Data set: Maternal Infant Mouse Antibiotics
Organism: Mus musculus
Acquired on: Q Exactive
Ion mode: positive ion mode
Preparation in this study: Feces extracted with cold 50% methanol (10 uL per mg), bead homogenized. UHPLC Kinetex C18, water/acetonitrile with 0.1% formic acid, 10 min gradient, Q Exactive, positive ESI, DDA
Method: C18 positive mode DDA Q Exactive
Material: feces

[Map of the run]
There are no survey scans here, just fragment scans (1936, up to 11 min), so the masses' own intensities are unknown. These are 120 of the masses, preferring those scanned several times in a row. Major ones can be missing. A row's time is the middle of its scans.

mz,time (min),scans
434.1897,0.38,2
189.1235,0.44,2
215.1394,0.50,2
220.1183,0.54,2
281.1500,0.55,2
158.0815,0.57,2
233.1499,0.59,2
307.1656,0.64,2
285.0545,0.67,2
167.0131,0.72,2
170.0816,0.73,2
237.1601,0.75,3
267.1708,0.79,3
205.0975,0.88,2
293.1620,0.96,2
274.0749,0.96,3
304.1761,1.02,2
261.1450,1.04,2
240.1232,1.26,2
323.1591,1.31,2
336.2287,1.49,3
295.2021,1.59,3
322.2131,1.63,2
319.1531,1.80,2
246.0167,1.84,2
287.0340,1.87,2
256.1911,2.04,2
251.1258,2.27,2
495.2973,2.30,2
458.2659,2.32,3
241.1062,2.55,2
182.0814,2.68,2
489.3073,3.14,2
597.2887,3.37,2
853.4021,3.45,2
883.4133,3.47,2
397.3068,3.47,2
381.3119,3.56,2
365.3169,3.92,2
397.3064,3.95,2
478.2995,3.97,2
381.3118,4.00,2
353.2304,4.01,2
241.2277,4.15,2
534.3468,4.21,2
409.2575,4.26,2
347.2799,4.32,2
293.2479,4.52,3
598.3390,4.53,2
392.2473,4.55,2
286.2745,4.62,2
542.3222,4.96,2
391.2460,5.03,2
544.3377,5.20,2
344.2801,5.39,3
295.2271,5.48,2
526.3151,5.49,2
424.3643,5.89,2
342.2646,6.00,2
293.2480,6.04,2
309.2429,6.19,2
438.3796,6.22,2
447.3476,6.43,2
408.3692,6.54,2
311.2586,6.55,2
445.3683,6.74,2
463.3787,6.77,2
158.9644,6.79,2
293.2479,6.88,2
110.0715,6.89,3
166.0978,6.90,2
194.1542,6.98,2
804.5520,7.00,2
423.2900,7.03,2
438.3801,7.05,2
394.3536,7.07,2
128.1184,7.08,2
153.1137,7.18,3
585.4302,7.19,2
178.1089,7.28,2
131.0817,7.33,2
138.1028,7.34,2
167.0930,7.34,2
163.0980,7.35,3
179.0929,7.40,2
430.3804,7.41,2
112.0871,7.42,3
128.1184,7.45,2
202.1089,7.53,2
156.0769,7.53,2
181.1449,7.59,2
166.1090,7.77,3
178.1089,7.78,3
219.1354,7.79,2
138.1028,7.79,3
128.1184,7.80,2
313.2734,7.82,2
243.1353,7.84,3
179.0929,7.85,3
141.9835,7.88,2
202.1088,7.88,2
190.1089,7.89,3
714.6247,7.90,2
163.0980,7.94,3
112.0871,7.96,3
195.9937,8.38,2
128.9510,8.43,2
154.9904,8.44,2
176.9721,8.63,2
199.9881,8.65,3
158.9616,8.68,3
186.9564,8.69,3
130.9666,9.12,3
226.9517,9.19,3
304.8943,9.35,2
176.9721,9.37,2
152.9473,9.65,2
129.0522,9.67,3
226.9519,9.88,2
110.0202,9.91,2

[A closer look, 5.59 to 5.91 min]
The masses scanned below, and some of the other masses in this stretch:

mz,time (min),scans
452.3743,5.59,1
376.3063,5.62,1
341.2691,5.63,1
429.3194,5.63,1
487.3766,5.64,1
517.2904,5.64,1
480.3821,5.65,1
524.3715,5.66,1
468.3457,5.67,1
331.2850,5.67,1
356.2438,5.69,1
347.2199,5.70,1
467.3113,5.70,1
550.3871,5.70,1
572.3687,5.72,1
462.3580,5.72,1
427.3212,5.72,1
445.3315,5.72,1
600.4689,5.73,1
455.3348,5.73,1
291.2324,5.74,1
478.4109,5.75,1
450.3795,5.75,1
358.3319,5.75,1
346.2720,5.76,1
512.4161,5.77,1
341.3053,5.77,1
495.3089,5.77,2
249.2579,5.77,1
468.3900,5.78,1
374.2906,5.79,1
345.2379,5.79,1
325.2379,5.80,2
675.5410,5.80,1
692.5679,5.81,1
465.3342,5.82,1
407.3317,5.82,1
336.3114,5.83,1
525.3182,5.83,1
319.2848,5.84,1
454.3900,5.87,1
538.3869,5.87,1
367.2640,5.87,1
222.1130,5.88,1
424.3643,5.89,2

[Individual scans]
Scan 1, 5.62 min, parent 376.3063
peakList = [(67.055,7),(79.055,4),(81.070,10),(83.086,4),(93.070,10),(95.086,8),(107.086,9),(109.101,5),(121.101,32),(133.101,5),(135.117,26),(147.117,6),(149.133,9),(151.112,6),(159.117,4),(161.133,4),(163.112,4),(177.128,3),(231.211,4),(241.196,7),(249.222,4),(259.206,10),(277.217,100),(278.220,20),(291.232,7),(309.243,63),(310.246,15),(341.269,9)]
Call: C20H42NO5+; most likely C20H38O5 as [M+NH4]+. No structure assigned. Estimated probability 0.98. Class: Fatty Acyls.
Assigned peaks:
  67.055 C5H7+
  79.055 C6H7+
  81.070 C6H9+
  83.086 C6H11+
  93.070 C7H9+
  95.086 C7H11+
  107.086 C8H11+
  109.101 C8H13+
  133.101 C10H13+
  135.117 C10H15+
  147.117 C11H15+
  149.133 C11H17+
  151.112 C10H15O+
  159.117 C12H15+
  161.133 C12H17+
  163.112 C11H15O+
  231.211 C17H27+
  259.206 C18H27O+
  277.217 C18H29O2+
  291.232 C19H31O2+
  309.243 C19H33O3+
  341.269 C20H37O4+ (loss of H2O + NH3)

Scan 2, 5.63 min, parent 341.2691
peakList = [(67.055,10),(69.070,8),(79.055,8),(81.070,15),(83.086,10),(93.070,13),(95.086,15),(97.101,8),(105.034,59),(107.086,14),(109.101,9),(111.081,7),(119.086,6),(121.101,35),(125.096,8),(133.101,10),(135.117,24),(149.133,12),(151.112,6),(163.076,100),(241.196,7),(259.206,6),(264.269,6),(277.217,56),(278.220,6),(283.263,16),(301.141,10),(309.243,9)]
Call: Appears at about the same time as scan 1, and together they fit one molecule, C20H38O5, as [M+NH4]+ there and [M+H-H2O]+ here. The ion is then C20H37O4+.
Assigned peaks:
  67.055 C5H7+
  69.070 C5H9+
  79.055 C6H7+
  81.070 C6H9+
  83.086 C6H11+
  93.070 C7H9+
  95.086 C7H11+
  97.101 C7H13+
  105.034 C7H5O+
  107.086 C8H11+
  109.101 C8H13+
  111.081 C7H11O+
  119.086 C9H11+
  125.096 C8H13O+
  133.101 C10H13+
  135.117 C10H15+
  149.133 C11H17+ (loss of C9H20O4)
  151.112 C10H15O+ (loss of C10H22O3)
  163.076 C10H11O2+
  241.196 C18H25+
  259.206 C18H27O+
  277.217 C18H29O2+
  283.263 C18H35O2+ (loss of C2H2O2)
  309.243 C19H33O3+ (loss of CH4O)

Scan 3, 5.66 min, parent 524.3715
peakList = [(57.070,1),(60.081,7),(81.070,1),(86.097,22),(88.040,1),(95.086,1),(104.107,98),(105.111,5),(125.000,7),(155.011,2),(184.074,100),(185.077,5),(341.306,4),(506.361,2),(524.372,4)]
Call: Lipid: LPC 18:0 (C26H54NO7P, [M+H]+). The spectrum gives chain length, not branching or attachment site.
Assigned peaks:
  60.081 C3H10N+
  86.097 C5H12N+
  104.107 C5H14NO+
  125.000 C2H6O4P+
  184.074 C5H15NO4P+
  524.372 precursor

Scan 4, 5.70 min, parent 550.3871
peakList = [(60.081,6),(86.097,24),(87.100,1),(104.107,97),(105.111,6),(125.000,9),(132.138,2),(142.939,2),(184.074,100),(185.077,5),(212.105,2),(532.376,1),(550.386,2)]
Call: lysophosphatidylcholine; LPC 20:1; C28H56NO7P; [M+H]+. The chain is known only by its carbons and double bonds.
Assigned peaks:
  60.081 C3H10N+
  86.097 C5H12N+
  104.107 C5H14NO+
  125.000 C2H6O4P+
  184.074 C5H15NO4P+
  550.386 precursor

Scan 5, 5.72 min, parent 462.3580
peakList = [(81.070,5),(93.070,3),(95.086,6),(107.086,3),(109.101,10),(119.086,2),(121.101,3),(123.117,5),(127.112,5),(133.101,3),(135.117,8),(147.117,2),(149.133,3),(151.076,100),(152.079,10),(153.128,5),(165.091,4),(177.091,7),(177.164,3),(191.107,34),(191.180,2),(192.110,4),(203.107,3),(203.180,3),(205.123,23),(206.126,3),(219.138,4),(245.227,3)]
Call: C28H48NO4+; most likely C28H44O4 as [M+NH4]+. No structure assigned. Estimated probability 0.99.
Assigned peaks:
  81.070 C6H9+
  95.086 C7H11+
  109.101 C8H13+
  123.117 C9H15+
  127.112 C8H15O+
  135.117 C10H15+
  151.076 C9H11O2+
  153.128 C10H17O+
  165.091 C10H13O2+
  177.091 C11H13O2+
  191.107 C12H15O2+
  205.123 C13H17O2+

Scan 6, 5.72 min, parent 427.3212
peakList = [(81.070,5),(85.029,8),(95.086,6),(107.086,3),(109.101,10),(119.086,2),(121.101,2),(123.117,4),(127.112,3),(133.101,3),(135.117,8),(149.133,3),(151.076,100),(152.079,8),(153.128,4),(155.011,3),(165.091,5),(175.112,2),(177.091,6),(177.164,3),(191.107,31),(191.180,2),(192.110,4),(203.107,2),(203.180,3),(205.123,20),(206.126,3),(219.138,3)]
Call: Elutes with scan 5, and together they fit one molecule, C28H44O4, as [M+NH4]+ there and [M+H-H2O]+ here. The ion is then C28H43O3+.
Assigned peaks:
  81.070 C6H9+
  95.086 C7H11+
  107.086 C8H11+
  109.101 C8H13+
  119.086 C9H11+
  123.117 C9H15+
  133.101 C10H13+
  135.117 C10H15+
  149.133 C11H17+
  151.076 C9H11O2+
  153.128 C10H17O+
  165.091 C10H13O2+
  177.091 C11H13O2+
  177.164 C13H21+
  191.107 C12H15O2+
  203.107 C13H15O2+
  203.180 C15H23+
  205.123 C13H17O2+

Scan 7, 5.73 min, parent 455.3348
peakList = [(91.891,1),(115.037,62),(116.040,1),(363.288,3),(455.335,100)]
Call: C24H48NaO6+; most likely C24H48O6 as [M+Na]+. No structure assigned. Estimated probability 1.00.
Assigned peaks:
  115.037 C3H8NaO3+
  363.288 C21H40NaO3+ (loss of C3H8O3)
  455.335 precursor

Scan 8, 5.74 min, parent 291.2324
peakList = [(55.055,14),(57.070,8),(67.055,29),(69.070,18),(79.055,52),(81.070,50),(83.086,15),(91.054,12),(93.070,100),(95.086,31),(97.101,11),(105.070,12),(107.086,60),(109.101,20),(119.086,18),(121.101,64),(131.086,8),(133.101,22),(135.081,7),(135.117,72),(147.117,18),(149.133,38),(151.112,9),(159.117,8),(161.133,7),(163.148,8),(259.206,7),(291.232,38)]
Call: Ion formula C19H31O2+; adduct and structure open. Estimated probability 1.00. Class: Fatty Acyls.
Assigned peaks:
  55.055 C4H7+
  57.070 C4H9+
  67.055 C5H7+
  69.070 C5H9+
  79.055 C6H7+
  81.070 C6H9+
  83.086 C6H11+
  91.054 C7H7+
  93.070 C7H9+ (loss of C12H22O2)
  95.086 C7H11+ (loss of C12H20O2)
  97.101 C7H13+ (loss of C12H18O2)
  105.070 C8H9+ (loss of C11H22O2)
  107.086 C8H11+ (loss of C11H20O2)
  109.101 C8H13+ (loss of C11H18O2)
  119.086 C9H11+ (loss of C10H20O2)
  131.086 C10H11+ (loss of C9H20O2)
  133.101 C10H13+ (loss of C9H18O2)
  135.081 C9H11O+ (loss of C10H20O)
  135.117 C10H15+ (loss of C9H16O2)
  147.117 C11H15+ (loss of C8H16O2)
  149.133 C11H17+ (loss of C8H14O2)
  151.112 C10H15O+ (loss of C9H16O)
  159.117 C12H15+ (loss of C7H16O2)
  161.133 C12H17+ (loss of C7H14O2)
  163.148 C12H19+ (loss of C7H12O2)
  259.206 C18H27O+ (loss of CH4O)
  291.232 precursor

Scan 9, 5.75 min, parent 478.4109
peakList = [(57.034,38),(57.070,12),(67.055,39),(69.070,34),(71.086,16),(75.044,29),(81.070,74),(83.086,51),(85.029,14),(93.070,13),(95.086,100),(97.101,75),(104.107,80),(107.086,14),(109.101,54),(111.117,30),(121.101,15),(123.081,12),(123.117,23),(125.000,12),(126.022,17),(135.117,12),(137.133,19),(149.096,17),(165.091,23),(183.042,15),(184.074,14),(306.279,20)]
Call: Best ion formula, uncertain: C26H56NO6+. This ion alone may not settle the call. Estimated probability 0.65.
Assigned peaks:
  57.034 C3H5O+
  57.070 C4H9+
  67.055 C5H7+
  69.070 C5H9+
  71.086 C5H11+
  75.044 C3H7O2+
  81.070 C6H9+
  83.086 C6H11+
  85.029 C4H5O2+
  93.070 C7H9+
  95.086 C7H11+
  97.101 C7H13+
  104.107 C5H14NO+
  107.086 C8H11+
  109.101 C8H13+
  111.117 C8H15+
  123.081 C8H11O+
  123.117 C9H15+
  135.117 C10H15+
  137.133 C10H17+
  149.096 C10H13O+
  165.091 C10H13O2+

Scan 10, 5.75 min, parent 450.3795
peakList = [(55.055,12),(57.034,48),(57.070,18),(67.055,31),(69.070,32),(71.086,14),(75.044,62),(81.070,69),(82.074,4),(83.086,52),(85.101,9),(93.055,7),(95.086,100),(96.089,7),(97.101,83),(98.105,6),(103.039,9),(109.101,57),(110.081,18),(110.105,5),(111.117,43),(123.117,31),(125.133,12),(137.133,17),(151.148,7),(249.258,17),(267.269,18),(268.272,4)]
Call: Elutes with scan 7, and together they fit one molecule, C24H48O6, as [M+Na]+ there and [M+NH4]+ here. The ion is then C24H52NO6+.
Assigned peaks:
  55.055 C4H7+
  57.034 C3H5O+
  57.070 C4H9+
  67.055 C5H7+
  69.070 C5H9+
  71.086 C5H11+
  75.044 C3H7O2+
  81.070 C6H9+
  83.086 C6H11+
  85.101 C6H13+
  93.055 C3H9O3+
  95.086 C7H11+
  97.101 C7H13+
  103.039 C4H7O3+
  109.101 C8H13+
  111.117 C8H15+
  123.117 C9H15+
  125.133 C9H17+
  137.133 C10H17+
  151.148 C11H19+

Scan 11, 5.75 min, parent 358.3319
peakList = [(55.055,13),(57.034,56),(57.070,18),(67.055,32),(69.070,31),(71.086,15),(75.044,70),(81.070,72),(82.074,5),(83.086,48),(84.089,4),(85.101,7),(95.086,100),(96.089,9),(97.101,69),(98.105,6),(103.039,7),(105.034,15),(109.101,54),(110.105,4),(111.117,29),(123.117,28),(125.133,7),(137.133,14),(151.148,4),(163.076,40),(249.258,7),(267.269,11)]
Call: Ion formula C21H44NO3+; adduct and structure open. Estimated probability 0.96.
Assigned peaks:
  55.055 C4H7+
  57.034 C3H5O+
  57.070 C4H9+
  67.055 C5H7+
  69.070 C5H9+
  71.086 C5H11+
  75.044 C3H7O2+
  81.070 C6H9+
  83.086 C6H11+
  85.101 C6H13+
  95.086 C7H11+
  97.101 C7H13+
  103.039 C4H7O3+
  109.101 C8H13+
  111.117 C8H15+
  123.117 C9H15+
  125.133 C9H17+
  137.133 C10H17+
  249.258 C18H33+
  267.269 C18H35O+ (loss of C3H9NO2)

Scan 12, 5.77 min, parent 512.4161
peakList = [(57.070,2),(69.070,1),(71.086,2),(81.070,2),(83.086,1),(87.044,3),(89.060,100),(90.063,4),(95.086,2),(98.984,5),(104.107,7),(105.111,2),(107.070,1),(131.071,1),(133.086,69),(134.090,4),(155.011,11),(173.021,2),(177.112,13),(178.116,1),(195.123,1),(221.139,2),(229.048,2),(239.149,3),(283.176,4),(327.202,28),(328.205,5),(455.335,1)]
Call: C26H58NO8+; most likely C26H54O8 as [M+NH4]+. No structure assigned. Estimated probability 0.94. Class: Organooxygen compounds.
Assigned peaks:
  89.060 C4H9O2+
  133.086 C6H13O3+
  177.112 C8H17O4+
  327.202 C14H31O8+ (loss of C12H27N)

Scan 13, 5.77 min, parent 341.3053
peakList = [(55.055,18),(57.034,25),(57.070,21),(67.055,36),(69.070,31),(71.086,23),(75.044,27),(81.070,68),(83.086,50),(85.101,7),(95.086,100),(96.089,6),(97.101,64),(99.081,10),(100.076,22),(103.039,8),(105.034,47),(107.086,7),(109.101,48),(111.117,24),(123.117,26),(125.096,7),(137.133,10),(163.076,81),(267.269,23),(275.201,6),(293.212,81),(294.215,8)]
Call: Ion formula C21H41O3+; adduct and structure open. Estimated probability 0.92.
Assigned peaks:
  55.055 C4H7+
  57.034 C3H5O+
  57.070 C4H9+
  67.055 C5H7+
  69.070 C5H9+
  71.086 C5H11+
  75.044 C3H7O2+
  81.070 C6H9+
  83.086 C6H11+
  85.101 C6H13+
  95.086 C7H11+
  97.101 C7H13+
  99.081 C6H11O+
  103.039 C4H7O3+
  107.086 C8H11+
  109.101 C8H13+
  111.117 C8H15+
  123.117 C9H15+
  125.096 C8H13O+
  137.133 C10H17+
  267.269 C18H35O+ (loss of C3H6O2)

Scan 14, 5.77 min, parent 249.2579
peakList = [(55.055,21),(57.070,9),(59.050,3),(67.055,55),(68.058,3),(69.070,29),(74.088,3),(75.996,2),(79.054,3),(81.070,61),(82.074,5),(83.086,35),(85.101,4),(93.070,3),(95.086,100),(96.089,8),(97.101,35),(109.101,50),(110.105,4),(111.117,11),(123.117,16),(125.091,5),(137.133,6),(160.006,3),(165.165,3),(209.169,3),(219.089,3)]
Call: Ion formula C18H33+; adduct and structure open. Estimated probability 1.00.
Assigned peaks:
  55.055 C4H7+ (loss of C14H26)
  57.070 C4H9+ (loss of C14H24)
  67.055 C5H7+ (loss of C13H26)
  69.070 C5H9+ (loss of C13H24)
  81.070 C6H9+ (loss of C12H24)
  83.086 C6H11+ (loss of C12H22)
  85.101 C6H13+ (loss of C12H20)
  95.086 C7H11+ (loss of C11H22)
  97.101 C7H13+ (loss of C11H20)
  109.101 C8H13+ (loss of C10H20)
  111.117 C8H15+ (loss of C10H18)
  123.117 C9H15+ (loss of C9H18)
  137.133 C10H17+ (loss of C8H16)

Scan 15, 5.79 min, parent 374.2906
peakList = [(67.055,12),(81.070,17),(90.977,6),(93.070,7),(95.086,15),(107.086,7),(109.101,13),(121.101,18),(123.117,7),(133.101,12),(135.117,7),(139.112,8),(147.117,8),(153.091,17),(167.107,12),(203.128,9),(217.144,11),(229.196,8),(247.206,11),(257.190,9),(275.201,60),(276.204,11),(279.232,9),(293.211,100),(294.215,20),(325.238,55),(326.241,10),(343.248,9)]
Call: C20H40NO5+; most likely C20H36O5 as [M+NH4]+. No structure assigned. Estimated probability 0.97.
Assigned peaks:
  67.055 C5H7+
  81.070 C6H9+
  93.070 C7H9+
  95.086 C7H11+
  107.086 C8H11+
  109.101 C8H13+
  123.117 C9H15+
  133.101 C10H13+
  135.117 C10H15+
  139.112 C9H15O+
  147.117 C11H15+
  153.091 C9H13O2+
  167.107 C10H15O2+
  203.128 C10H19O4+ (loss of C10H21NO)
  217.144 C11H21O4+ (loss of C9H19NO)
  229.196 C17H25+
  247.206 C17H27O+
  257.190 C18H25O+
  275.201 C18H27O2+
  279.232 C18H31O2+
  293.211 C18H29O3+
  325.238 C19H33O4+
  343.248 C19H35O5+ (loss of CH5N)

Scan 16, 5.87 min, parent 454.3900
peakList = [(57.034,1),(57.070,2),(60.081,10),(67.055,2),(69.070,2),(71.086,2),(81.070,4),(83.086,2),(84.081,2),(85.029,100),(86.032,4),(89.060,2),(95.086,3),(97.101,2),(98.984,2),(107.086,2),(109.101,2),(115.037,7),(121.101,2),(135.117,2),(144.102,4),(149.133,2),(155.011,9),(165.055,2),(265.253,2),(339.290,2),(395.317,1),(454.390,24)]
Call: Level 3: CAR 20:1 | C27H51NO4 | [M+H]+.
Assigned peaks:
  60.081 C3H10N+
  85.029 C4H5O2+
  454.390 precursor

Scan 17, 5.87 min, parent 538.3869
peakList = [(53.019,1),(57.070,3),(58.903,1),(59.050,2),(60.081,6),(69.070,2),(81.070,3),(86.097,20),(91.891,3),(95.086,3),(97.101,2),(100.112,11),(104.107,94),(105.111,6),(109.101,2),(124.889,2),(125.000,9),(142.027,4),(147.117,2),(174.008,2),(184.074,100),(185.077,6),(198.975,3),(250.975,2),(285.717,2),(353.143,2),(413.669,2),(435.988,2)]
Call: Fragments are those of a lysophosphatidylcholine. Mass fits LPC 19:0, C27H56NO7P, as [M+H]+.
Assigned peaks:
  60.081 C3H10N+
  86.097 C5H12N+
  100.112 C6H14N+
  104.107 C5H14NO+
  125.000 C2H6O4P+
  184.074 C5H15NO4P+

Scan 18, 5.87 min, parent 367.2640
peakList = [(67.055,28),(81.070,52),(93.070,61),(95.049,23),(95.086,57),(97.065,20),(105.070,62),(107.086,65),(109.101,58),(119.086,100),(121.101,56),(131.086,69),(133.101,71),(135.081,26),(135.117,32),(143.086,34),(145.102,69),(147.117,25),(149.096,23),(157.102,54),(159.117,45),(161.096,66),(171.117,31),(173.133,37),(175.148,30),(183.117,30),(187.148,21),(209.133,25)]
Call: Ion formula C25H35O2+; adduct and structure open. Estimated probability 0.99. Class: Prenol lipids.
Chance of each structure:
  CC(C=O)=CC=CC=C(C)C=CC=C(C)C=CC1C(C)=CC(O)CC1(C)C as [M+H]+, p=0.19
  CC(C=O)=CC=CC=C(C)C=CC=C(C)C=CC1(O)C(C)(C)CCCC1(C)O as [M+H-H2O]+, p=0.08
  none of these, p=0.73
Assigned peaks:
  67.055 C5H7+
  81.070 C6H9+
  93.070 C7H9+
  95.049 C6H7O+
  95.086 C7H11+
  97.065 C6H9O+
  105.070 C8H9+
  107.086 C8H11+
  109.101 C8H13+
  119.086 C9H11+
  131.086 C10H11+
  133.101 C10H13+
  135.081 C9H11O+
  135.117 C10H15+
  143.086 C11H11+
  145.102 C11H13+
  147.117 C11H15+
  149.096 C10H13O+
  157.102 C12H13+
  159.117 C12H15+
  161.096 C11H13O+
  171.117 C13H15+ (loss of C12H20O2)
  173.133 C13H17+ (loss of C12H18O2)
  175.148 C13H19+ (loss of C12H16O2)
  183.117 C14H15+ (loss of C11H20O2)
  187.148 C14H19+ (loss of C11H16O2)
  209.133 C16H17+ (loss of C9H18O2)

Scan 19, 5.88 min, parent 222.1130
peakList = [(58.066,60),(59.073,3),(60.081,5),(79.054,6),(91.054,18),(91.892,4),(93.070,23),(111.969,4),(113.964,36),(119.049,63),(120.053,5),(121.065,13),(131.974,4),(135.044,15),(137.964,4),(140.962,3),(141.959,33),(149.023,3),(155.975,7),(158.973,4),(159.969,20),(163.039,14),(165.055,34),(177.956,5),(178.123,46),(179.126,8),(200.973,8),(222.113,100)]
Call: Ion formula C12H16NO3+; adduct and structure open. Estimated probability 1.00.
Assigned peaks:
  58.066 C3H8N+ (loss of C9H8O3)
  60.081 C3H10N+ (loss of C9H6O3)
  79.054 C6H7+ (loss of C6H9NO3)
  91.054 C7H7+ (loss of C5H9NO3)
  93.070 C7H9+ (loss of C5H7NO3)
  119.049 C8H7O+ (loss of C4H9NO2)
  121.065 C8H9O+ (loss of C4H7NO2)
  135.044 C8H7O2+ (loss of C4H9NO)
  149.023 C8H5O3+ (loss of C4H11N)
  163.039 C9H7O3+ (loss of C3H9N)
  165.055 C9H9O3+ (loss of C3H7N)
  178.123 C11H16NO+ (loss of CO2)
  222.113 precursor

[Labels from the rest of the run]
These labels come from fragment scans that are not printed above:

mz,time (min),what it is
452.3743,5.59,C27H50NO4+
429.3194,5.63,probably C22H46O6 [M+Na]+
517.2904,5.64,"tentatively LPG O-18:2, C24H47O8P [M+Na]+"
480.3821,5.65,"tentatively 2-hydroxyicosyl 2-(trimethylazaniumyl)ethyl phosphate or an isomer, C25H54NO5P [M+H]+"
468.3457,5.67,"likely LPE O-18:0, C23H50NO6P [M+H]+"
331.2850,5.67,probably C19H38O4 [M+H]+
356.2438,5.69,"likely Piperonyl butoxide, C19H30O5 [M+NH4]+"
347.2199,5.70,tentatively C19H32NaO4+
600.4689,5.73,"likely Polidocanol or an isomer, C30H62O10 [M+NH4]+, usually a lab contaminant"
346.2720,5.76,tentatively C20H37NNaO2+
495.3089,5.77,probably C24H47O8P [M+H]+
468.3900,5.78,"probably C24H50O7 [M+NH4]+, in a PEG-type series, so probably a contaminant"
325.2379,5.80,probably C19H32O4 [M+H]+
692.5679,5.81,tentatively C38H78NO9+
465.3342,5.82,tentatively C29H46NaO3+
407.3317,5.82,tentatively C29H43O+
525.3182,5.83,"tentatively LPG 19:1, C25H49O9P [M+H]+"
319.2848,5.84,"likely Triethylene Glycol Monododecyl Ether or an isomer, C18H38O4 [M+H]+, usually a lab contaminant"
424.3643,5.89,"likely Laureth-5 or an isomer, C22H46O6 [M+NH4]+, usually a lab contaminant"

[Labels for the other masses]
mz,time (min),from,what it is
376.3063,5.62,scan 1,probably C20H38O5 [M+NH4]+
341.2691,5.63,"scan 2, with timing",probably [M+H-H2O]+ of the molecule that gives 376.3063 (C20H38O5)
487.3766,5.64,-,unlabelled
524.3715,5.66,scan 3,"LPC 18:0, C26H54NO7P [M+H]+"
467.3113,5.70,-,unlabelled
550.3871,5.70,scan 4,"LPC 20:1, C28H56NO7P [M+H]+"
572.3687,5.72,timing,probably [M+Na]+ of the molecule that gives 550.3871 (LPC 20:1)
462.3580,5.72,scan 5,probably C28H44O4 [M+NH4]+
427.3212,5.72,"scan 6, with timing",probably [M+H-H2O]+ of the molecule that gives 462.3580 (C28H44O4)
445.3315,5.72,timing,probably [M+H]+ of the molecule that gives 462.3580 (C28H44O4)
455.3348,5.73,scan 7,probably C24H48O6 [M+Na]+
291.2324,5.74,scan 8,C19H31O2+
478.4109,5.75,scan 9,tentatively C26H56NO6+
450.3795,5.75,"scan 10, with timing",probably [M+NH4]+ of the molecule that gives 455.3348 (C24H48O6)
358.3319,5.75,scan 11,C21H44NO3+
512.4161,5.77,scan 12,"probably C26H54O8 [M+NH4]+, in a PEG-type series, so probably a contaminant"
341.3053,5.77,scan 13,C21H41O3+
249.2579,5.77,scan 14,C18H33+
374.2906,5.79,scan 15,probably C20H36O5 [M+NH4]+
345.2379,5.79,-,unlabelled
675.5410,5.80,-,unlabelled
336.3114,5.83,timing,"probably [M+NH4]+ of the molecule that gives 319.2848 (likely Triethylene Glycol Monododecyl Ether or an isomer), usually a lab contaminant"
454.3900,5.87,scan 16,"CAR 20:1, C27H51NO4 [M+H]+"
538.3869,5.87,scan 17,"LPC 19:0, C27H56NO7P [M+H]+"
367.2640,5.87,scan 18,C25H35O2+
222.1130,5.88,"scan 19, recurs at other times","C12H16NO3+ (perhaps background, or a peak's tail)"

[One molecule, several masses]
- At 5.62 min, 2 masses probably come from one molecule, C20H38O5: 376.3063 [M+NH4]+ and 341.2691 [M+H-H2O]+.
- At 5.70 min, 2 masses probably come from one molecule, LPC 20:1 (C28H56NO7P): 550.3871 [M+H]+ and 572.3687 [M+Na]+.
- At 5.72 min, 3 masses probably come from one molecule, C28H44O4: 462.3580 [M+NH4]+, 445.3315 [M+H]+ and 427.3212 [M+H-H2O]+.
- At 5.73 min, 2 masses probably come from one molecule, C24H48O6: 455.3348 [M+Na]+ and 450.3795 [M+NH4]+.
- At 5.84 min, 2 masses probably come from one molecule, likely Triethylene Glycol Monododecyl Ether or an isomer (C18H38O4), usually a lab contaminant: 319.2848 [M+H]+ and 336.3114 [M+NH4]+.